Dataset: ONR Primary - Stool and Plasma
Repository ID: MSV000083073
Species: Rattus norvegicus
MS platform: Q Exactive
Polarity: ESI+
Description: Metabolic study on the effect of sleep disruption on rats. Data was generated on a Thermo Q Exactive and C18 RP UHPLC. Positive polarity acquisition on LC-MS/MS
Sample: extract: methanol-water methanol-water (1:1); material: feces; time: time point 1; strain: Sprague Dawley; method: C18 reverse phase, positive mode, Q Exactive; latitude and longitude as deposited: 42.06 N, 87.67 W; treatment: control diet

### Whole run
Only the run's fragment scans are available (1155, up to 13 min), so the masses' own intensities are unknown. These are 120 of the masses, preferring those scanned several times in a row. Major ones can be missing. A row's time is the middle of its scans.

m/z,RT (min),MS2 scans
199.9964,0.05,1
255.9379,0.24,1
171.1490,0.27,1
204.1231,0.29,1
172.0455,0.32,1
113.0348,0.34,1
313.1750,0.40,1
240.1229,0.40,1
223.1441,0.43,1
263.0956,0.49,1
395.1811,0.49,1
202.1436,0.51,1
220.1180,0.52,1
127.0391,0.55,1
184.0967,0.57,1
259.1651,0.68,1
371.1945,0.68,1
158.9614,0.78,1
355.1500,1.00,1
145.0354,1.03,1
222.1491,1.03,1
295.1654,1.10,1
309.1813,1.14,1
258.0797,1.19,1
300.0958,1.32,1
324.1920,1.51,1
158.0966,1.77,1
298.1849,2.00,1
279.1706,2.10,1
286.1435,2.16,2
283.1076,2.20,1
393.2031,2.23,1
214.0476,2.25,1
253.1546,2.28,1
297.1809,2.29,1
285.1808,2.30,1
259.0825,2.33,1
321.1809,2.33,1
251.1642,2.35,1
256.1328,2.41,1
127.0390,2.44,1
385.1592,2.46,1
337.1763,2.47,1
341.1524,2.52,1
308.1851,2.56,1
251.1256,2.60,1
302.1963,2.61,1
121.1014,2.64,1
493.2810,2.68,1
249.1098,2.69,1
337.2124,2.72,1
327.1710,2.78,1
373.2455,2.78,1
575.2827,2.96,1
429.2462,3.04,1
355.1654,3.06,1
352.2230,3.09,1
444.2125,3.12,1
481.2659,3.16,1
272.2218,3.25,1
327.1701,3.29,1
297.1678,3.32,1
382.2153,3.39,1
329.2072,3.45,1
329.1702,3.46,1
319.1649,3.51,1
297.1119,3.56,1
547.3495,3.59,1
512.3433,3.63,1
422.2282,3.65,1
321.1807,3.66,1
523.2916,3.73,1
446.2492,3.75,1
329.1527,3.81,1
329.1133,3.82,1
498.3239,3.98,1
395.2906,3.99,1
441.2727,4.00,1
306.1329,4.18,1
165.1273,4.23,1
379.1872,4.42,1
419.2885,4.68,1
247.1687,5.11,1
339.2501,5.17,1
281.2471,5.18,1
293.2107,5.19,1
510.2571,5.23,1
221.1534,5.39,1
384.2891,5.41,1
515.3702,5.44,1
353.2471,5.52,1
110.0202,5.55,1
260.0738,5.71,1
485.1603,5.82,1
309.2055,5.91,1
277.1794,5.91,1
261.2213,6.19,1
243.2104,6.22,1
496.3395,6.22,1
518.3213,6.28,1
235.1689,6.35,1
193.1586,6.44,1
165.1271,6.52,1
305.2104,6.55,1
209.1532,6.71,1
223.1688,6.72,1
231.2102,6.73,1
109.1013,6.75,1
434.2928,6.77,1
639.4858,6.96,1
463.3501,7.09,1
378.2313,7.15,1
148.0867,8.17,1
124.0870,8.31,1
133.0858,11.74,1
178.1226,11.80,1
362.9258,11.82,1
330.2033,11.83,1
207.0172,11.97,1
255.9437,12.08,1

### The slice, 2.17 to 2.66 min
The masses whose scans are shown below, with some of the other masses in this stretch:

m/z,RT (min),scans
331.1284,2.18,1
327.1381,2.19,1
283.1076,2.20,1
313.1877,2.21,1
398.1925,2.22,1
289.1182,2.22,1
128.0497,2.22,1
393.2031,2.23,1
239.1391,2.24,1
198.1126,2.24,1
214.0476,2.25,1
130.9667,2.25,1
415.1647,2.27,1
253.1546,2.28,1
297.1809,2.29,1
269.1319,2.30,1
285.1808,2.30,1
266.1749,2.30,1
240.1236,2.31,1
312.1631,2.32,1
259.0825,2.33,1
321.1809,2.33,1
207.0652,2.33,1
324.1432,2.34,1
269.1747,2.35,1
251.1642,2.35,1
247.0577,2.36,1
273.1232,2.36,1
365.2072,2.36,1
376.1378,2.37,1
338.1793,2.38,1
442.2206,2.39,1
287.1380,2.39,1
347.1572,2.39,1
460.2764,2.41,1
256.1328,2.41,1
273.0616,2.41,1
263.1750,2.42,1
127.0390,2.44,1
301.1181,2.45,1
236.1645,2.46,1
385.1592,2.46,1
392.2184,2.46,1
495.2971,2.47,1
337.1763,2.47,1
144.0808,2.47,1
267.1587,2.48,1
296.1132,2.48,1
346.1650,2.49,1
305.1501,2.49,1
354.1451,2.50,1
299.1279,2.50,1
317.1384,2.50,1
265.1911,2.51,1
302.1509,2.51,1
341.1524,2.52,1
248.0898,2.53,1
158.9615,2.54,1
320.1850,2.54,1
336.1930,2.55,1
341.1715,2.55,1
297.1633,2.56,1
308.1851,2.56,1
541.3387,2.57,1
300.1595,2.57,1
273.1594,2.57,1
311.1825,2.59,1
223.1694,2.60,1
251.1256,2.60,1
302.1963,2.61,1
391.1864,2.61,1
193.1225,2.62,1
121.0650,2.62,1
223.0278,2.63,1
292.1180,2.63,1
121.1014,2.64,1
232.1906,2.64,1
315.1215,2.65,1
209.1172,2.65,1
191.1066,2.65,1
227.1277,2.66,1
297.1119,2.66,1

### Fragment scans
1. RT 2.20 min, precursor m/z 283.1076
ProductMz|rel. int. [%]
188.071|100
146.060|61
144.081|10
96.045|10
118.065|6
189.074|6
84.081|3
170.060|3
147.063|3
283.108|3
The ion is C16H15N2O3+.
Candidates for C16H15N2O3 [M]+, with the chance of each:
O=C(O)C(Cc1c[nH]c2ccccc12)[n+]1cccc(O)c1 (in silico) (0.23)
other (0.77)
Annotated peaks:
96.045: C5H6NO+
118.065: C8H8N+
144.081: C10H10N+
146.060: C9H8NO+
188.071: C11H10NO2+
283.108: precursor

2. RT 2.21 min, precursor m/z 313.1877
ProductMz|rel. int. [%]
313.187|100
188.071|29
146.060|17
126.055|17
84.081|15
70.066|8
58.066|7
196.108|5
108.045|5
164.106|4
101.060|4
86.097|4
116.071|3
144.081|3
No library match. No formula scored well. Fragments with one fitting formula: 144.081 C10H10N+, 126.055 C6H8NO2+, 116.071 C5H10NO2+, 108.045 C6H6NO+, 101.060 C5H9O2+, 86.097 C5H12N+, 84.081 C5H10N+, 70.066 C4H8N+.

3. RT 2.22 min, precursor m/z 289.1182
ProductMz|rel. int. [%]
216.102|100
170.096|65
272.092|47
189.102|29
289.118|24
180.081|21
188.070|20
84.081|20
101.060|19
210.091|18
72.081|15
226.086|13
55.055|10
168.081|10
C15H17N2O4+; most likely C15H16N2O4 as [M+H]+. No structure assigned.
Candidates for C15H16N2O4 [M+H]+, with the chance of each:
O=C(O)CCC1NC(C(=O)O)Cc2c1[nH]c1ccccc21 (0.27)
other (0.73)
Annotated peaks:
55.055: C4H7+
72.081: C4H10N+
84.081: C5H10N+
101.060: C5H9O2+
168.081: C12H10N+
170.096: C12H12N+
180.081: C13H10N+
188.070: C11H10NO2+
189.102: C11H13N2O+
210.091: C14H12NO+
216.102: C13H14NO2+
226.086: C14H12NO2+
272.092: C15H14NO4+
289.118: precursor

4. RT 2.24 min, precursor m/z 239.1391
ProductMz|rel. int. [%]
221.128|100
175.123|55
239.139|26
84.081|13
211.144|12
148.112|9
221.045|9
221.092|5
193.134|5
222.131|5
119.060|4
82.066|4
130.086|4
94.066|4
C12H19N2O3+; most likely C12H18N2O3 as [M+H]+. No structure assigned. Class: Carboxylic acids and derivatives.
Annotated peaks:
84.081: C5H10N+
119.060: C7H7N2+
148.112: C10H14N+
175.123: C11H15N2+
193.134: C11H17N2O+
211.144: C11H19N2O2+
221.128: C12H17N2O2+
239.139: precursor

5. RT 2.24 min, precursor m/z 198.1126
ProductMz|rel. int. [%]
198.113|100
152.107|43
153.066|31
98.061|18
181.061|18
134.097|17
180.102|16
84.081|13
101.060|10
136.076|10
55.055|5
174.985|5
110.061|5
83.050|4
The ion is C10H16NO3+.
Annotated peaks:
55.055: C4H7+
83.050: C5H7O+
84.081: C5H10N+
98.061: C5H8NO+
101.060: C5H9O2+
110.061: C6H8NO+
134.097: C9H12N+
136.076: C8H10NO+
152.107: C9H14NO+
180.102: C10H14NO2+
198.113: precursor

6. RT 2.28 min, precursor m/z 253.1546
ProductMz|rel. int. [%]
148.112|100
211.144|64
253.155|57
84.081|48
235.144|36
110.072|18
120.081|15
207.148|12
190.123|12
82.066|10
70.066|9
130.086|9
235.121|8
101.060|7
C13H21N2O3+; most likely C13H20N2O3 as [M+H]+. No structure assigned. Class: Carboxylic acids and derivatives.
Annotated peaks:
70.066: C4H8N+
82.066: C5H8N+
84.081: C5H10N+
101.060: C5H9O2+
120.081: C8H10N+
130.086: C6H12NO2+
148.112: C10H14N+
190.123: C12H16NO+
211.144: C11H19N2O2+
235.144: C13H19N2O2+
253.155: precursor

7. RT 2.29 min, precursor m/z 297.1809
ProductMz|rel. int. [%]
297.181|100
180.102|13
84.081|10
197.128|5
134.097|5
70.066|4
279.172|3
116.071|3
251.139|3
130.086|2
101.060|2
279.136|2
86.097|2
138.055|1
The ion is C15H25N2O4+. Another ion of the same compound would help confirm this.
Annotated peaks:
70.066: C4H8N+
84.081: C5H10N+
86.097: C5H12N+
101.060: C5H9O2+
116.071: C5H10NO2+
130.086: C6H12NO2+
134.097: C9H12N+
138.055: C7H8NO2+
180.102: C10H14NO2+
197.128: C10H17N2O2+
251.139: C13H19N2O3+
279.172: C15H23N2O3+
297.181: precursor

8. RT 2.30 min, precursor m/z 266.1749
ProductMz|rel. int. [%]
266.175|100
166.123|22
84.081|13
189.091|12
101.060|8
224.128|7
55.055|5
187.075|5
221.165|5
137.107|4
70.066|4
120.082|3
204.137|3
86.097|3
The ion is C15H24NO3+.
Annotated peaks:
55.055: C4H7+
70.066: C4H8N+
84.081: C5H10N+
86.097: C5H12N+
101.060: C5H9O2+
120.082: C8H10N+
166.123: C10H16NO+
189.091: C12H13O2+
224.128: C12H18NO3+
266.175: precursor

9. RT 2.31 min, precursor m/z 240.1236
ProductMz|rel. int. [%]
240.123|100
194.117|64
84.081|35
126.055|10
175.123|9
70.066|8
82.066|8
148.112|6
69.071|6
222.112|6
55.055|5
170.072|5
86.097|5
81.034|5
C12H18NO4+; most likely C12H17NO4 as [M+H]+. No structure assigned. Class: Carboxylic acids and derivatives.
Annotated peaks:
55.055: C4H7+
69.071: C5H9+
70.066: C4H8N+
81.034: C5H5O+
82.066: C5H8N+
84.081: C5H10N+
86.097: C5H12N+
126.055: C6H8NO2+
148.112: C10H14N+
194.117: C11H16NO2+
222.112: C12H16NO3+
240.123: precursor

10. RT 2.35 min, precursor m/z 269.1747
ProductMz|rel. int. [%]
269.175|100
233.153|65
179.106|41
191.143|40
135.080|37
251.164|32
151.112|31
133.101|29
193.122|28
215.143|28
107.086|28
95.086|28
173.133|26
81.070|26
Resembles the [M+H-H2O]+ spectrum of Dihydroartemisinin (CC1CCC2C(C)C(O)OC3OC4(C)CCC1C32OO4, m/z 267.1591); the precursor differs by +H2. (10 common, 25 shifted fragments) Ion formula C15H25O4+. The link is tentative.
Annotated peaks:
81.070: C6H9+
95.086: C7H11+
107.086: C8H11+
133.101: C10H13+
135.080: C9H11O+
151.112: C10H15O+
173.133: C13H17+
191.143: C13H19O+
193.122: C12H17O2+
215.143: C15H19O+
233.153: C15H21O2+
251.164: C15H23O3+
269.175: precursor

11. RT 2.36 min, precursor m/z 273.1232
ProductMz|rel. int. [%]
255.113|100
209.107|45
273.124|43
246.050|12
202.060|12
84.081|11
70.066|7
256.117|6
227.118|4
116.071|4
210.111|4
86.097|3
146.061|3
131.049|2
C15H17N2O3+; most likely C15H16N2O3 as [M+H]+. No structure assigned. Class: Carboxylic acids and derivatives.
Annotated peaks:
70.066: C4H8N+
84.081: C5H10N+
209.107: C14H13N2+
255.113: C15H15N2O2+
273.124: precursor

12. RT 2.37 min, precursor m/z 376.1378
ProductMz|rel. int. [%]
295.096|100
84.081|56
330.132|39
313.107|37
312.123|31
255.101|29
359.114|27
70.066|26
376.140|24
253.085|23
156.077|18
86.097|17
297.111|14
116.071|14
The ion is C19H22NO7+.
Annotated peaks:
70.066: C4H8N+
84.081: C5H10N+
86.097: C5H12N+
116.071: C5H10NO2+
253.085: C16H13O3+
255.101: C16H15O3+
295.096: C18H15O4+
312.123: C18H18NO4+
313.107: C18H17O5+
359.114: C19H19O7+
376.140: precursor

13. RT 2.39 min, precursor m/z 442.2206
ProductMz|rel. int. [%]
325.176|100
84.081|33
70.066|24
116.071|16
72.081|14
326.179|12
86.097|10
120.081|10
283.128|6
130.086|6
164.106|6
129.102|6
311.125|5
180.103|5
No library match. No formula scored well. Fragments with one fitting formula: 129.102 C6H13N2O+, 120.081 C8H10N+, 116.071 C5H10NO2+, 86.097 C5H12N+, 84.081 C5H10N+, 72.081 C4H10N+.

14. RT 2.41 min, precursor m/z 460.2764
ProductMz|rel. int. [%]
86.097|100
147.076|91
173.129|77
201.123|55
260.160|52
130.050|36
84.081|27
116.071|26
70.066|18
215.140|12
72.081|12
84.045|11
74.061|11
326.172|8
C20H38N5O7+; most likely C20H37N5O7 as [M+H]+. No structure assigned.
Annotated peaks:
70.066: C4H8N+
72.081: C4H10N+
74.061: C3H8NO+
84.045: C4H6NO+
84.081: C5H10N+
86.097: C5H12N+
116.071: C5H10NO2+
130.050: C5H8NO3+
147.076: C5H11N2O3+
173.129: C8H17N2O2+
201.123: C9H17N2O3+
215.140: C10H19N2O3+
326.172: C15H24N3O5+

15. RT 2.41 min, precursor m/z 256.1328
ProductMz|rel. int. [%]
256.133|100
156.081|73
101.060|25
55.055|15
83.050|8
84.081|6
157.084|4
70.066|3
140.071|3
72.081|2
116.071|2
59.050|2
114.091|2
C16H18NO2+; most likely C16H18NO2 as [M]+. No structure assigned. Class: Pyridines and derivatives.
Candidates for C16H18NO2 [M]+, with the chance of each:
O=C(O)CCCC[n+]1ccc(-c2ccccc2)cc1 (in silico) (0.18)
O=C(O)CCCC[n+]1cccc(-c2ccccc2)c1 (in silico) (0.03)
other (0.79)
Annotated peaks:
55.055: C4H7+
83.050: C5H7O+
84.081: C5H10N+
101.060: C5H9O2+
156.081: C11H10N+
256.133: precursor

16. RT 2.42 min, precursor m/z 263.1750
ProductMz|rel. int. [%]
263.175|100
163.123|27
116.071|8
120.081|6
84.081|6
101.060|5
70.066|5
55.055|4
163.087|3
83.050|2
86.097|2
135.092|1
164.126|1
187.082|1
The ion is C15H23N2O2+.
Annotated peaks:
55.055: C4H7+
70.066: C4H8N+
83.050: C5H7O+
84.081: C5H10N+
86.097: C5H12N+
101.060: C5H9O2+
116.071: C5H10NO2+
120.081: C8H10N+
163.087: C9H11N2O+
163.123: C10H15N2+
263.175: precursor

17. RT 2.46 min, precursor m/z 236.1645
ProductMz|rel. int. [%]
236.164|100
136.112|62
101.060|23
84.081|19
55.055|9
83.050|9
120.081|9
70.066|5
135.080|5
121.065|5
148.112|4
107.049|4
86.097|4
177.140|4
The ion is C14H22NO2+.
Annotated peaks:
55.055: C4H7+
70.066: C4H8N+
83.050: C5H7O+
84.081: C5H10N+
86.097: C5H12N+
101.060: C5H9O2+
107.049: C7H7O+
120.081: C8H10N+
121.065: C8H9O+
135.080: C9H11O+
136.112: C9H14N+
148.112: C10H14N+
236.164: precursor

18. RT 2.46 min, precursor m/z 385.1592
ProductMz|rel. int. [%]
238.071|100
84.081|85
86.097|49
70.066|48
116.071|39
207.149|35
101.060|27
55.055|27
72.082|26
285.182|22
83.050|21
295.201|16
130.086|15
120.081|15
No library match. No formula scored well. Fragments with one fitting formula: 130.086 C6H12NO2+, 120.081 C8H10N+, 116.071 C5H10NO2+, 101.060 C5H9O2+, 86.097 C5H12N+, 84.081 C5H10N+, 83.050 C5H7O+.

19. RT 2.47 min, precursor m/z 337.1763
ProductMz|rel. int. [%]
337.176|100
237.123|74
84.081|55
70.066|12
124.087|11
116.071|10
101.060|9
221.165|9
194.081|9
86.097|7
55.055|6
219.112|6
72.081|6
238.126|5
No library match. Tentative formulas, best first: C17H25N2O5+ 0.43. Fragments with one fitting formula: 124.087 C6H10N3+, 116.071 C5H10NO2+, 101.060 C5H9O2+, 86.097 C5H12N+, 84.081 C5H10N+, 72.081 C4H10N+.

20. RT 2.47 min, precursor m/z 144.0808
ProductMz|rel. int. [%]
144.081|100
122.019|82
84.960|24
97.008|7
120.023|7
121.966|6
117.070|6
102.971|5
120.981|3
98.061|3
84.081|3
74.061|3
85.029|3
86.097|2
Tentative composition C10H10N+. This spectrum alone may not be enough to confirm it. Much of the strong signal is not assigned to this ion.

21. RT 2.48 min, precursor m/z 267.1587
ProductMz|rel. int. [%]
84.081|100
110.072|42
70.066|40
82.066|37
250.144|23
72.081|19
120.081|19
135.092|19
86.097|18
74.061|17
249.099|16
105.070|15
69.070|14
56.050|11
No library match. No formula scored well. Fragments with one fitting formula: 135.092 C8H11N2+, 120.081 C8H10N+, 110.072 C5H8N3+, 105.070 C8H9+, 86.097 C5H12N+, 84.081 C5H10N+, 82.066 C5H8N+, 74.061 C3H8NO+, 72.081 C4H10N+, 70.066 C4H8N+, 69.070 C5H9+, 56.050 C3H6N+.

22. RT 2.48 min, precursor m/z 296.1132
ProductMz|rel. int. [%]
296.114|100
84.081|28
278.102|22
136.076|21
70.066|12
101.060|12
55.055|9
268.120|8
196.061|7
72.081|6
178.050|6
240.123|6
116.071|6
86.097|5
C14H18NO6+; most likely C14H17NO6 as [M+H]+. No structure assigned. This scan alone may not settle the call.
Annotated peaks:
55.055: C4H7+
70.066: C4H8N+
72.081: C4H10N+
84.081: C5H10N+
86.097: C5H12N+
101.060: C5H9O2+
116.071: C5H10NO2+
136.076: C8H10NO+
178.050: C9H8NO3+
196.061: C9H10NO4+
240.123: C12H18NO4+
278.102: C14H16NO5+
296.114: precursor

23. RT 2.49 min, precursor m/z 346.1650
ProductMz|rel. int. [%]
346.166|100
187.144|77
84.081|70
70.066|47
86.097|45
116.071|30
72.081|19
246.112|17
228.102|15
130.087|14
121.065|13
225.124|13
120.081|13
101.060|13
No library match. No formula scored well. Fragments with one fitting formula: 130.087 C6H12NO2+, 121.065 C8H9O+, 120.081 C8H10N+, 116.071 C5H10NO2+, 101.060 C5H9O2+, 86.097 C5H12N+, 84.081 C5H10N+, 72.081 C4H10N+, 70.066 C4H8N+.

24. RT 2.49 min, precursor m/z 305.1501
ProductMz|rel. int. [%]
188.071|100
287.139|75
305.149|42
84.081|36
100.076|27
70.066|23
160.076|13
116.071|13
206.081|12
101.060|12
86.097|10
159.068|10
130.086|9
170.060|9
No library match. Tentative formulas, best first: C16H21N2O4+ 0.72. Top candidate: [M+H]+ of C16H20N2O4. Under C16H21N2O4+: assigned ions: 287.139 C16H19N2O3+, 206.081 C11H12NO3+, 188.071 C11H10NO2+, 170.060 C11H8NO+, 160.076 C10H10NO+, 130.086 C6H12NO2+, 116.071 C5H10NO2+, 101.060 C5H9O2+, 100.076 C5H10NO+, 86.097 C5H12N+, 84.081 C5H10N+, 70.066 C4H8N+.

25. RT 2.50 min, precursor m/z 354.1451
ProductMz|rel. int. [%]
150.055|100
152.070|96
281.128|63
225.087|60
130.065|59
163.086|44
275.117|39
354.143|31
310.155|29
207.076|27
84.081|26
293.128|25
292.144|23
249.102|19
[M+H]+ of C19H19N3O4; best candidate, uncertain: Cc1ncc(CO)c(C2NC(C(=O)O)Cc3c2[nH]c2ccccc32)c1O.
Candidates for C19H19N3O4 [M+H]+, with the chance of each:
Cc1ncc(CO)c(C2NC(C(=O)O)Cc3c2[nH]c2ccccc32)c1O (0.52)
other (0.48)
Annotated peaks:
84.081: C5H10N+
130.065: C9H8N+
150.055: C8H8NO2+
152.070: C8H10NO2+
163.086: C9H11N2O+
207.076: C10H11N2O3+
225.087: C10H13N2O4+
249.102: C16H13N2O+
275.117: C18H15N2O+
281.128: C17H17N2O2+
310.155: C18H20N3O2+
354.143: precursor

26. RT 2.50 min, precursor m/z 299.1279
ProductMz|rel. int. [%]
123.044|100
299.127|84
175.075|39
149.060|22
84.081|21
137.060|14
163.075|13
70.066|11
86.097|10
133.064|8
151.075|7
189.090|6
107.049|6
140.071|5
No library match. No formula scored well. Fragments with one fitting formula: 123.044 C7H7O2+, 107.049 C7H7O+, 86.097 C5H12N+, 84.081 C5H10N+, 70.066 C4H8N+.

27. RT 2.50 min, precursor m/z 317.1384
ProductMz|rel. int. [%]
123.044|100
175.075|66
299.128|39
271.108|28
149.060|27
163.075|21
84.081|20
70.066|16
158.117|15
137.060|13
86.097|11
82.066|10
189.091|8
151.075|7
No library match. No formula scored well. Precursor loses H2O to 299.128. Fragments with one fitting formula: 123.044 C7H7O2+, 86.097 C5H12N+, 84.081 C5H10N+, 82.066 C5H8N+.

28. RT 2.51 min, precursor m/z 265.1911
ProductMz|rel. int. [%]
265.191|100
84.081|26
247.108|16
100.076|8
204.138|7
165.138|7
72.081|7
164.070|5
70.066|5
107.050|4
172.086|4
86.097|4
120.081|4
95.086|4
Tentative composition C15H25N2O2+.
Annotated peaks:
70.066: C4H8N+
72.081: C4H10N+
84.081: C5H10N+
86.097: C5H12N+
95.086: C7H11+
100.076: C5H10NO+
107.050: C7H7O+
120.081: C8H10N+
164.070: C9H10NO2+
165.138: C10H17N2+
204.138: C13H18NO+
265.191: precursor

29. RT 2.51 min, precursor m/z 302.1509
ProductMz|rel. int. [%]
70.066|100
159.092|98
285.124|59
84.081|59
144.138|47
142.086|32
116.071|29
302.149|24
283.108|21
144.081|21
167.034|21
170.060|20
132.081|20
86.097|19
Likely trp-pro, NC(Cc1c[nH]c2ccccc12)C(=O)N1CCCC1C(=O)O or a close isomer (C16H19N3O3, [M+H]+). Class: Carboxylic acids and derivatives.
Annotated peaks:
70.066: C4H8N+
84.081: C5H10N+
86.097: C5H12N+
116.071: C5H10NO2+
132.081: C9H10N+
142.086: C7H12NO2+
144.081: C10H10N+
159.092: C10H11N2+
170.060: C11H8NO+
285.124: C16H17N2O3+
302.149: precursor

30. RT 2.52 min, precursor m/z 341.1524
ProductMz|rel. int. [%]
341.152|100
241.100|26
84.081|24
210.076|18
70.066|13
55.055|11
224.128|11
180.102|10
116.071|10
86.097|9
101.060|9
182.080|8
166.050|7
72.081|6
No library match. Tentative formulas, best first: C16H25N2O4S+ 0.43. Fragments with one fitting formula: 116.071 C5H10NO2+, 101.060 C5H9O2+, 86.097 C5H12N+, 84.081 C5H10N+, 72.081 C4H10N+, 70.066 C4H8N+.

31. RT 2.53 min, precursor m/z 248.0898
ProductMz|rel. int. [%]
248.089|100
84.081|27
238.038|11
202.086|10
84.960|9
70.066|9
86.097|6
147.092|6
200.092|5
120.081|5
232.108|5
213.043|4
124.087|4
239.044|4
Tentative composition C11H15NNaO4+. This scan alone may not settle the call.

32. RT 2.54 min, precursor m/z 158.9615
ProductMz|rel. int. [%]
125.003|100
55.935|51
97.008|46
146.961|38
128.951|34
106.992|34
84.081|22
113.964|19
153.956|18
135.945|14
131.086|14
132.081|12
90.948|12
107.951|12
Likely salt cluster ion.

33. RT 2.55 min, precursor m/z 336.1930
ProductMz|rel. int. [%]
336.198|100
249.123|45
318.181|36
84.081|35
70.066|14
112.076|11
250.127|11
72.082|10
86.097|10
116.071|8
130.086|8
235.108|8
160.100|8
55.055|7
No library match. No formula scored well. Fragments with one fitting formula: 130.086 C6H12NO2+, 116.071 C5H10NO2+, 112.076 C6H10NO+, 86.097 C5H12N+, 84.081 C5H10N+.

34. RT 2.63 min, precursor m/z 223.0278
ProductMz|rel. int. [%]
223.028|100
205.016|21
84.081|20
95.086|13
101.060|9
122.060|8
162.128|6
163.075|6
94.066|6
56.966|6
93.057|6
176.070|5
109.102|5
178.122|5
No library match. No formula scored well. Fragments with one fitting formula: 122.060 C7H8NO+, 101.060 C5H9O2+.

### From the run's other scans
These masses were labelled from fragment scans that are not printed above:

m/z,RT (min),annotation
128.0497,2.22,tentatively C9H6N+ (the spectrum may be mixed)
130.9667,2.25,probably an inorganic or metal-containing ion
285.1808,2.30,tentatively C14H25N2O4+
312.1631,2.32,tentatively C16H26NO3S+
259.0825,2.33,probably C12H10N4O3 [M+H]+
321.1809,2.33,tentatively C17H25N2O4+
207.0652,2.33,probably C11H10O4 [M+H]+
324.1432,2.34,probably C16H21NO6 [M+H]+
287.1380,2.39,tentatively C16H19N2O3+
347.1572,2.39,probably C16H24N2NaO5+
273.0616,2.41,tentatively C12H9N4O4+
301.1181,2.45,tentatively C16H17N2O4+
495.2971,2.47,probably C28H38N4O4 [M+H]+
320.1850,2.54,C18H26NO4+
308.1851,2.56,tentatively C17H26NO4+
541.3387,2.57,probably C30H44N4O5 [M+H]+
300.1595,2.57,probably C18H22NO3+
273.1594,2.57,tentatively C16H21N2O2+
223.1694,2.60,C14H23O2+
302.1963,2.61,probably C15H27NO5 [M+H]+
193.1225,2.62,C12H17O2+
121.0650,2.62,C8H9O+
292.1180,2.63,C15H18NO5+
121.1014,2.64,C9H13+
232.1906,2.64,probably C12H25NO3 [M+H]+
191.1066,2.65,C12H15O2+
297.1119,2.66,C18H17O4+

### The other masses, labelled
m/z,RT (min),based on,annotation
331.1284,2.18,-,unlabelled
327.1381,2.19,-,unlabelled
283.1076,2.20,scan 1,C16H15N2O3+
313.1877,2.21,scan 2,unlabelled
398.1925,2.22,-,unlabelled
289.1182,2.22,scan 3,probably C15H16N2O4 [M+H]+
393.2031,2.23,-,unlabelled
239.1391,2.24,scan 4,probably C12H18N2O3 [M+H]+
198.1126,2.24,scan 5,C10H16NO3+
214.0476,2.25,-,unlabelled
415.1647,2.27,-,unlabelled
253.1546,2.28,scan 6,probably C13H20N2O3 [M+H]+
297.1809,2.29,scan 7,probably C15H25N2O4+
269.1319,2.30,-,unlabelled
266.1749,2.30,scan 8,C15H24NO3+
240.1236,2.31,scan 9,probably C12H17NO4 [M+H]+
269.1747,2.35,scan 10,C15H25O4+
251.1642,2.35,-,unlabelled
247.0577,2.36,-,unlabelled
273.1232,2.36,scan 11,probably C15H16N2O3 [M+H]+
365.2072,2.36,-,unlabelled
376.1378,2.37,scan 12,C19H22NO7+
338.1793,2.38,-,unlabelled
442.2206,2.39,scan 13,unlabelled
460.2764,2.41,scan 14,probably C20H37N5O7 [M+H]+
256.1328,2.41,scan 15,probably C16H18NO2 [M]+
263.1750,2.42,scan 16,C15H23N2O2+
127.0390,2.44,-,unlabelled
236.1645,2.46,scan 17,C14H22NO2+
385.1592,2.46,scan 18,unlabelled
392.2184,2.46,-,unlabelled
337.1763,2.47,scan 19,unlabelled
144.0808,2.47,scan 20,tentatively C10H10N+ (the spectrum may be mixed)
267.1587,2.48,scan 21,unlabelled
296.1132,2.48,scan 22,probably C14H17NO6 [M+H]+
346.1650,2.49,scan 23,unlabelled
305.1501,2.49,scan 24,unlabelled
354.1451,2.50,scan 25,"tentatively Cc1ncc(CO)c(C2NC(C(=O)O)Cc3c2[nH]c2ccccc32)c1O, C19H19N3O4 [M+H]+"
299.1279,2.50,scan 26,unlabelled
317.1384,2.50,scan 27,unlabelled
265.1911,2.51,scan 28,tentatively C15H25N2O2+
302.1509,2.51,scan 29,"likely trp-pro or an isomer, C16H19N3O3 [M+H]+"
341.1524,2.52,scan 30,unlabelled
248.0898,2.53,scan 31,tentatively C11H15NNaO4+
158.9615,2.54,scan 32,probably a salt cluster ion
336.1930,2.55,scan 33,unlabelled
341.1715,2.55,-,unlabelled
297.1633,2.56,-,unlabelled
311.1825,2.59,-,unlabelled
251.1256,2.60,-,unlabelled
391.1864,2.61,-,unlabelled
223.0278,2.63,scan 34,unlabelled
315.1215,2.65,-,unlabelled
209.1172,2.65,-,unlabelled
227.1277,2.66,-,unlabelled